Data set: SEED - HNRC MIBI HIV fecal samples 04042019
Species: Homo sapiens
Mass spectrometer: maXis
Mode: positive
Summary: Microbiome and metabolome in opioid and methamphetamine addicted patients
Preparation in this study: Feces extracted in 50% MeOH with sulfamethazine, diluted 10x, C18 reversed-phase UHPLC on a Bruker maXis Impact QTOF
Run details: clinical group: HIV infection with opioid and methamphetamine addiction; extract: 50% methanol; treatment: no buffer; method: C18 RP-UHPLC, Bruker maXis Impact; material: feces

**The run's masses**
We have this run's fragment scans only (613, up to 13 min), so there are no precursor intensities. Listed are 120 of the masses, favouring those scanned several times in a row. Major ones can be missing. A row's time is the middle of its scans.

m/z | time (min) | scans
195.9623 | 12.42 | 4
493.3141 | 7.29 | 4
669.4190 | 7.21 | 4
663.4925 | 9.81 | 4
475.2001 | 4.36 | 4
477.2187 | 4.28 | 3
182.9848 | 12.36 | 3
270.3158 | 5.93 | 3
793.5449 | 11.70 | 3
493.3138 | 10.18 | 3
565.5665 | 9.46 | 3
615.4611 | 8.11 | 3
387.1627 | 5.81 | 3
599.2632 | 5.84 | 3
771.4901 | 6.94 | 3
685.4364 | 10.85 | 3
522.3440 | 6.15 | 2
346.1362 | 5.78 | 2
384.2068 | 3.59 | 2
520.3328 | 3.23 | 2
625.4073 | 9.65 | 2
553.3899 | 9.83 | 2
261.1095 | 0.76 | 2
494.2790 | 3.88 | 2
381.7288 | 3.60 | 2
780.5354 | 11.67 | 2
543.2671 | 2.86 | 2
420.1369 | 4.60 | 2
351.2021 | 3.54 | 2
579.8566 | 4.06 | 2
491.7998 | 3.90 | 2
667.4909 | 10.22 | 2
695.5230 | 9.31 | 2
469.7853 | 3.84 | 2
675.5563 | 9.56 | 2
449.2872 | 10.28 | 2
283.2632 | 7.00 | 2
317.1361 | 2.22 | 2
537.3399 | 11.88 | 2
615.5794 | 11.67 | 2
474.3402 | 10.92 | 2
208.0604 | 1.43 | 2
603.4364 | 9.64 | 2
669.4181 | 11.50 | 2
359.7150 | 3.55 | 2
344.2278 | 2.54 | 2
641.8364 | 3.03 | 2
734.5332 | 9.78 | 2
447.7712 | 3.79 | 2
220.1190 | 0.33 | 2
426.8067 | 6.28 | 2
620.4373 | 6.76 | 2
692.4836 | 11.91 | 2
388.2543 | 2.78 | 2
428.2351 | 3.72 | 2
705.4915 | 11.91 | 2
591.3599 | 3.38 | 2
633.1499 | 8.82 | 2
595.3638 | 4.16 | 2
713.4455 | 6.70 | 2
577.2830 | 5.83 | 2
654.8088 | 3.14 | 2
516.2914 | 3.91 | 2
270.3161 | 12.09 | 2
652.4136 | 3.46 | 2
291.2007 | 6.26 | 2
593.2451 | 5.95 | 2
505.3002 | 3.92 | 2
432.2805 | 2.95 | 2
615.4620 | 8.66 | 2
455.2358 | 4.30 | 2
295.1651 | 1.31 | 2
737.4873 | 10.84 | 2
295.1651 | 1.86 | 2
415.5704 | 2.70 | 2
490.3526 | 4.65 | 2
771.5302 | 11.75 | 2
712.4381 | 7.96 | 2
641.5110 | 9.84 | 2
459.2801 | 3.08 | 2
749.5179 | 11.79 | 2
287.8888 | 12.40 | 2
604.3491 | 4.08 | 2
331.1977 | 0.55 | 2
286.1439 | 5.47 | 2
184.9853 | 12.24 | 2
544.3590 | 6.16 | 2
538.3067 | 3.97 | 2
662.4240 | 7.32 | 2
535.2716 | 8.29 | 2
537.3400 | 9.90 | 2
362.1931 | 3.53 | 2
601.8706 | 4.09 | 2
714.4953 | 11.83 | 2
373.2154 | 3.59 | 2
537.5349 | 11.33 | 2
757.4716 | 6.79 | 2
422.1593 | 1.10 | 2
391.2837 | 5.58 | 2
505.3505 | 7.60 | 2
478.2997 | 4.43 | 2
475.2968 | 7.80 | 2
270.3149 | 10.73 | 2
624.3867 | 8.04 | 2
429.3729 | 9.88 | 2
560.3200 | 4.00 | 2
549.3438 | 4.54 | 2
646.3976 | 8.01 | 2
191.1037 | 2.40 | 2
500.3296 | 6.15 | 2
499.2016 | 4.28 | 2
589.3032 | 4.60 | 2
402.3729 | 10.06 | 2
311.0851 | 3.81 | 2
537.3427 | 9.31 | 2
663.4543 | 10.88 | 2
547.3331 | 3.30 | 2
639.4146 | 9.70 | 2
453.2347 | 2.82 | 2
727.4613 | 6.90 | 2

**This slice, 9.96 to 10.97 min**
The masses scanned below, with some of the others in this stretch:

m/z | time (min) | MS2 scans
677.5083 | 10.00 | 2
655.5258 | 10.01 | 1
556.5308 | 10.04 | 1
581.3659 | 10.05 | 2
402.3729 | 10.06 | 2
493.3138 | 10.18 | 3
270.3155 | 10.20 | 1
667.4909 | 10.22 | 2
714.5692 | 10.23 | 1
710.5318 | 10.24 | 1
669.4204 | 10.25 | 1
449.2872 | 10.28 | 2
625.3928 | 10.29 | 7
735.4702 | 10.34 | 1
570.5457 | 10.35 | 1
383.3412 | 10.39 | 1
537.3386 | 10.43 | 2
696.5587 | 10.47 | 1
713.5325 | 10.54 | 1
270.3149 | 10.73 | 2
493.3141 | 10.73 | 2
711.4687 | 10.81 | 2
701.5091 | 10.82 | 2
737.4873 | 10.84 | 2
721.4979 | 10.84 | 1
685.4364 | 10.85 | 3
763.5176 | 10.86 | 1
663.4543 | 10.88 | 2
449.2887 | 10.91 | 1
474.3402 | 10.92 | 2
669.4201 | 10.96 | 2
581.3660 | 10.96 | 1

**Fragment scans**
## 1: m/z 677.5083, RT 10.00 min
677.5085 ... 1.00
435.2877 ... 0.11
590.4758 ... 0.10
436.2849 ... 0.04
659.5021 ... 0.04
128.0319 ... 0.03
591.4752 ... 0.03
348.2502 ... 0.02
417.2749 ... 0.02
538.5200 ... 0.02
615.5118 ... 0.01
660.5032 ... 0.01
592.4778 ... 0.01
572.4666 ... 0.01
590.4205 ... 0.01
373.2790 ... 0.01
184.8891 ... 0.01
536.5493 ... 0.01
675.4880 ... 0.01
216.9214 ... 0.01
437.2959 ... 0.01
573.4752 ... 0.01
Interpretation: Best ion formula, uncertain: C37H70N2NaO7+. This scan alone may not settle the call.

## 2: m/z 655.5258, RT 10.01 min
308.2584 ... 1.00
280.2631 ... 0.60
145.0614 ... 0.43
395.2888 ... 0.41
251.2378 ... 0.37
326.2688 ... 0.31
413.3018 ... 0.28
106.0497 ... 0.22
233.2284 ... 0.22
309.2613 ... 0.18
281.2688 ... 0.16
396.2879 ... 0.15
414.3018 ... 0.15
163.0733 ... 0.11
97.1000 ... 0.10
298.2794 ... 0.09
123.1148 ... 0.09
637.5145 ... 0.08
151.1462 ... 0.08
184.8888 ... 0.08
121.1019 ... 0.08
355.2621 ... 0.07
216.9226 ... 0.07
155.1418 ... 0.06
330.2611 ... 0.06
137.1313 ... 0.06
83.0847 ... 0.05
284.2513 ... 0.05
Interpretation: Ion C37H71N2O7+, likely [M+H]+ of C37H70N2O7; structure open. This scan alone may not settle the call. Confidence 0.93.
Peak formulas, by exact mass:
  83.0847: C6H11+
  97.1000: C7H13+
  106.0497: C3H8NO3+
  137.1313: C10H17+
  155.1418: C10H19O+
  280.2631: C18H34NO+
  308.2584: C19H34NO2+
  326.2688: C19H36NO3+
  355.2621: C24H35O2+
  395.2888: C22H39N2O4+
  396.2879: C23H40O5+•
  413.3018: C22H41N2O5+
  637.5145: C37H69N2O6+

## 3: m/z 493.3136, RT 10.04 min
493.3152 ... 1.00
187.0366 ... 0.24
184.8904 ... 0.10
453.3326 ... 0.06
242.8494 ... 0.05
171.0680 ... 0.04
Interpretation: Best ion formula, uncertain: C26H46NaO7+. This ion alone may not settle the call.

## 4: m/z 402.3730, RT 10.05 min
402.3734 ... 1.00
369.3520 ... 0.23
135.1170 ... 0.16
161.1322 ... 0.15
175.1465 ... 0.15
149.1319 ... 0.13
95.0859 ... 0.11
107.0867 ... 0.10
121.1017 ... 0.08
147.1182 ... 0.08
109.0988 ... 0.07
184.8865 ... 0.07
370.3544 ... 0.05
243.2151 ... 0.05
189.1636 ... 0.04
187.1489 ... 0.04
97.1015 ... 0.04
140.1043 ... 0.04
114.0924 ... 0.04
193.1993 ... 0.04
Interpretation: Best ion formula, uncertain: C27H48NO+. This scan alone may not settle the call.

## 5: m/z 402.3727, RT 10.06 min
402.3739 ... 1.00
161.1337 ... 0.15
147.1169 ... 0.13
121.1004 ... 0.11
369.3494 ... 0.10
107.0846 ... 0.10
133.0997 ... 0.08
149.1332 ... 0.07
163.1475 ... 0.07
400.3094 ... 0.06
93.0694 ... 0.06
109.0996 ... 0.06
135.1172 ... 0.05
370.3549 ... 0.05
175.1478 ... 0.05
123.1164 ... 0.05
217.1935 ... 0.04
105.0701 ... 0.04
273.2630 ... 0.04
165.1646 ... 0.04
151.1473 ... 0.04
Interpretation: Ion formula C27H48NO+; adduct and structure open. Confidence 1.00. Class: Steroids and steroid derivatives.
Peak formulas, by exact mass:
  93.0694: C7H9+
  105.0701: C8H9+
  107.0846: C8H11+
  121.1004: C9H13+
  123.1164: C9H15+
  135.1172: C10H15+
  147.1169: C11H15+
  151.1473: C11H19+
  163.1475: C12H19+
  175.1478: C13H19+
  217.1935: C16H25+
  402.3739: C27H48NO+ precursor

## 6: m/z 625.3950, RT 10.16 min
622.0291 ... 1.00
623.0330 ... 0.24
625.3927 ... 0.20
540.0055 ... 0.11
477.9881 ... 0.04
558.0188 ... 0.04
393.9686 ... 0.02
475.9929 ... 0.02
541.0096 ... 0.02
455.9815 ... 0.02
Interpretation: Best ion formula, uncertain: C34H57O10+. The call may need more than this one scan. Much of the strong signal is not assigned to this ion.

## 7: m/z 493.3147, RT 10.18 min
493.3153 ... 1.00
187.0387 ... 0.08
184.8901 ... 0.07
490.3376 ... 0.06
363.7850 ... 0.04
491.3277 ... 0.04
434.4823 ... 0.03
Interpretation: Best ion formula, uncertain: C26H46NaO7+. This ion alone may not settle the call.

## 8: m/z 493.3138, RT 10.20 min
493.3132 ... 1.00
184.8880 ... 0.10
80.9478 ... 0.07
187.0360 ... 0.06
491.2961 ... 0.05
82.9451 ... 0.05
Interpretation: Ion formula C26H46NaO7+; adduct and structure open. This ion alone may not settle the call.

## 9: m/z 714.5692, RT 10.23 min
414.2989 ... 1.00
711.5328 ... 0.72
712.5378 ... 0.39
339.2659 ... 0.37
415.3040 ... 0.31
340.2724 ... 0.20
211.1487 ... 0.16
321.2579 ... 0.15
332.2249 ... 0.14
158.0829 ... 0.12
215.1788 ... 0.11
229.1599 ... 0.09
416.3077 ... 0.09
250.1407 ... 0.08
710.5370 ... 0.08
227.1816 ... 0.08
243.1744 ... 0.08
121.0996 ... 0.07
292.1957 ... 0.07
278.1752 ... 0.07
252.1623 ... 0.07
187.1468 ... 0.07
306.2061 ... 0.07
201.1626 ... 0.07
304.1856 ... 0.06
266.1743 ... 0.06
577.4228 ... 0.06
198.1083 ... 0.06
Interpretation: Ion formula C44H76NO6+; adduct and structure open. This scan alone may not settle the call.

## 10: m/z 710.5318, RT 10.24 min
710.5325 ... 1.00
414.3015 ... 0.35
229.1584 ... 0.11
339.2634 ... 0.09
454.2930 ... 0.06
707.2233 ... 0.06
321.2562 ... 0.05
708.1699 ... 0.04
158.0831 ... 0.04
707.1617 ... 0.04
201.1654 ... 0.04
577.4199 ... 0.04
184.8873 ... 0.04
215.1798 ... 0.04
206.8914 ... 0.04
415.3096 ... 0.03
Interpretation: Best ion formula, uncertain: C44H72NO6+. This scan alone may not settle the call.

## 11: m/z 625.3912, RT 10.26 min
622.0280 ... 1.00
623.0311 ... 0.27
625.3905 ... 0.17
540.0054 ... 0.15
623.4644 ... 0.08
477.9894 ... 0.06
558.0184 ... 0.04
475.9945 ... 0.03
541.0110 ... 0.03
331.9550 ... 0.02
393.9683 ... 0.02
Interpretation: Best ion formula, uncertain: C32H58NaO10+. This ion alone may not settle the call. Much of the strong signal is not assigned to this ion.

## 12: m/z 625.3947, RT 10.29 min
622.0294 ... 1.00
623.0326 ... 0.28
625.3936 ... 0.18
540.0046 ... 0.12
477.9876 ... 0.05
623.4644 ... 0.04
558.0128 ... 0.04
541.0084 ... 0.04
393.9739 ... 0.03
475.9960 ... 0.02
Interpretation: Best ion formula, uncertain: C32H58NaO10+. This ion alone may not settle the call. Much of the strong signal is not assigned to this ion.

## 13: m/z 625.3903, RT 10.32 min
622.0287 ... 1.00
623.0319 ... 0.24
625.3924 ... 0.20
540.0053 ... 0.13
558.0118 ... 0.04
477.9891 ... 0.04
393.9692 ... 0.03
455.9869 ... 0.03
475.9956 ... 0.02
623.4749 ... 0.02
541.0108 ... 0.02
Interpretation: Best ion formula, uncertain: C32H58NaO10+. This ion alone may not settle the call. Much of the strong signal is not assigned to this ion.

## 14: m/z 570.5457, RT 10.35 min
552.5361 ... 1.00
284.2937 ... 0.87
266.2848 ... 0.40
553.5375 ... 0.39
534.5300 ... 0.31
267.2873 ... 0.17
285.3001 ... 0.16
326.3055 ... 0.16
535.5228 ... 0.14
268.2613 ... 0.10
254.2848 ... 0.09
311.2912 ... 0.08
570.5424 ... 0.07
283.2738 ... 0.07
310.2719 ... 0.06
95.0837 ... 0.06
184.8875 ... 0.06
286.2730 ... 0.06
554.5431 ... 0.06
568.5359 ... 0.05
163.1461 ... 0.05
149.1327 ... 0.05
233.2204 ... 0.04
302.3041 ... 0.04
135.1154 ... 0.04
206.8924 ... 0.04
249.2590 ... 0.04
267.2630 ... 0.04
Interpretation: Ion C35H72NO4+, likely [M+H]+ of C35H71NO4; structure open. This scan alone may not settle the call. Confidence 0.92.
Peak formulas, by exact mass:
  149.1327: C11H17+
  254.2848: C17H36N+
  266.2848: C18H36N+
  284.2937: C18H38NO+
  286.2730: C17H36NO2+
  302.3041: C18H40NO2+
  310.2719: C19H36NO2+
  326.3055: C20H40NO2+
  552.5361: C35H70NO3+

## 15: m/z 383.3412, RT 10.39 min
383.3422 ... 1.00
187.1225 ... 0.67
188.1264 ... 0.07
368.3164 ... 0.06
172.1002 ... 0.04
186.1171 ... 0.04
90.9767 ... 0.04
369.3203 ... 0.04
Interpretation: Best ion formula, uncertain: C26H43N2+. Confidence 0.82.
Peak formulas, by exact mass:
  187.1225: C12H15N2+
  383.3422: C26H43N2+ precursor

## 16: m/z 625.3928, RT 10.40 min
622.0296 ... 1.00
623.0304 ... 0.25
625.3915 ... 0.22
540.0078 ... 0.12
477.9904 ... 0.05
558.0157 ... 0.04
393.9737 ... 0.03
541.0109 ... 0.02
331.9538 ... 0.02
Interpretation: Ion formula C32H58NaO10+; adduct and structure open. This ion alone may not settle the call. Much of the strong signal is not assigned to this ion.

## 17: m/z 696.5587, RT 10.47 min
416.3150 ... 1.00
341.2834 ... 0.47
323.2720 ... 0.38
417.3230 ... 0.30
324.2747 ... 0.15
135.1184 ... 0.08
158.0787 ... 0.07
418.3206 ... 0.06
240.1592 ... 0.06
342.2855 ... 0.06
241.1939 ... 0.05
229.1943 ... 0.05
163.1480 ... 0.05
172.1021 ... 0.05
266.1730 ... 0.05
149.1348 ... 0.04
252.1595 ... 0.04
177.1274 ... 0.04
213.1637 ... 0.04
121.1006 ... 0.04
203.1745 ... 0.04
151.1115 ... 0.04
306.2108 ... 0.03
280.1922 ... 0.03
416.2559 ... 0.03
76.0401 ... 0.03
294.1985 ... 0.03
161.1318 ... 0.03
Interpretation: [M+H]+ of C44H73NO5; probably CCCCCC=CCC=CCCCCCCCC(=O)OC1CCC2(C)C(CCC3C2CCC2(C)C(C(C)CCC(=O)NCC(=O)O)CCC32)C1 or a near isomer. Confidence 0.71.
Peak formulas, by exact mass:
  163.1480: C12H19+
  177.1274: C12H17O+
  213.1637: C16H21+
  229.1943: C17H25+
  240.1592: C13H22NO3+
  241.1939: C18H25+
  252.1595: C14H22NO3+
  266.1730: C15H24NO3+
  323.2720: C24H35+
  341.2834: C24H37O+
  416.3150: C26H42NO3+
  417.3230: C26H43NO3+•

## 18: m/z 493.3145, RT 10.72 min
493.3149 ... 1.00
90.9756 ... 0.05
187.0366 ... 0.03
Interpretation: Best ion formula, uncertain: C26H46NaO7+. This ion alone may not settle the call.

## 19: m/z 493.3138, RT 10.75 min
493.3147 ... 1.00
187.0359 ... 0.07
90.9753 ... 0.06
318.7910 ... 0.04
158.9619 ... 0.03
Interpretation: Best ion formula, uncertain: C26H46NaO7+. This ion alone may not settle the call.

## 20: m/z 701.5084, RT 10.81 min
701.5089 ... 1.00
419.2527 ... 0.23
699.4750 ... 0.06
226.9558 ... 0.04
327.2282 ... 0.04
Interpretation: Best ion formula, uncertain: C44H70NaO5+. This scan alone may not settle the call. Confidence 0.70.
Peak formulas, by exact mass:
  327.2282: C20H32NaO2+
  419.2527: C26H36NaO3+
  701.5089: C44H70NaO5+ precursor

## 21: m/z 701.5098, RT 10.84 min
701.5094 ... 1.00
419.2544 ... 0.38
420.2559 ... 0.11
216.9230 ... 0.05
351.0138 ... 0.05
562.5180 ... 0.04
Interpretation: Best ion formula, uncertain: C44H70NaO5+. This scan alone may not settle the call. Confidence 0.70.
Peak formulas, by exact mass:
  419.2544: C26H36NaO3+
  701.5094: C44H70NaO5+ precursor

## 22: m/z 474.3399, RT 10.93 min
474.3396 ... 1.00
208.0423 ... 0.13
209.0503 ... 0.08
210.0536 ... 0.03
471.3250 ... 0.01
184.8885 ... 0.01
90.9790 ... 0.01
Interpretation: Ranked ion formulas (unconfirmed): C29H48NO2S+, score 0.57. The first would be C29H47NO2S as [M+H]+. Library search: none.

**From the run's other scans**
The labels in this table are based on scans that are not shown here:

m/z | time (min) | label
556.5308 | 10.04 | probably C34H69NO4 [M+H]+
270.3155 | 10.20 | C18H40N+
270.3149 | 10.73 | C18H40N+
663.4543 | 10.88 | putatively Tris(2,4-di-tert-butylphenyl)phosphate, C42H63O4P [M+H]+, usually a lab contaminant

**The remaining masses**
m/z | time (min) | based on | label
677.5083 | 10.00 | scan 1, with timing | probably [M+Na]+ of the molecule that gives 655.5258 (C37H70N2O7)
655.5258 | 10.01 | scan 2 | probably C37H70N2O7 [M+H]+
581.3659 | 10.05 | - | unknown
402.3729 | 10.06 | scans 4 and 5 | tentatively C27H48NO+
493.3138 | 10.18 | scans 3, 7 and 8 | tentatively C26H46NaO7+
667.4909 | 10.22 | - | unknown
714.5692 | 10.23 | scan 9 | probably C44H76NO6+
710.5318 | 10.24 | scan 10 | tentatively C44H72NO6+
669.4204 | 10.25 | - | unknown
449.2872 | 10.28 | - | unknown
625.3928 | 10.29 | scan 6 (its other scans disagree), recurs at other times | tentatively C34H57O10+ (the spectrum may be mixed) (perhaps background, or a peak's tail)
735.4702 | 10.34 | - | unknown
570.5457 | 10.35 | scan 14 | probably C35H71NO4 [M+H]+
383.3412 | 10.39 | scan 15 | tentatively C26H43N2+
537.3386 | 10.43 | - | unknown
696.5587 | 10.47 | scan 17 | likely CCCCCC=CCC=CCCCCCCCC(=O)OC1CCC2(C)C(CCC3C2CCC2(C)C(C(C)CCC(=O)NCC(=O)O)CCC32)C1 or an isomer, C44H73NO5 [M+H]+
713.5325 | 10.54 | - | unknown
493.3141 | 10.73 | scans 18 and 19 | tentatively C26H46NaO7+
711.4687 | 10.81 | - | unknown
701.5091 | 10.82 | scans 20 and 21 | tentatively C44H70NaO5+
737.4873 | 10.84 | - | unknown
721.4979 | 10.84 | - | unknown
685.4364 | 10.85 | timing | probably [M+Na]+ of the molecule that gives 663.4543 (putatively Tris(2,4-di-tert-butylphenyl)phosphate), usually a lab contaminant
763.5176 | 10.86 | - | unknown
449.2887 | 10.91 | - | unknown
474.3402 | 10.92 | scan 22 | unknown
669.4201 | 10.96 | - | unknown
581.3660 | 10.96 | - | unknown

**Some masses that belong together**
- At 10.01 min, 2 masses probably come from one molecule, C37H70N2O7: 655.5258 [M+H]+ and 677.5083 [M+Na]+.
- At 10.88 min, 2 masses probably come from one molecule, putatively Tris(2,4-di-tert-butylphenyl)phosphate (C42H63O4P), usually a lab contaminant: 663.4543 [M+H]+ and 685.4364 [M+Na]+.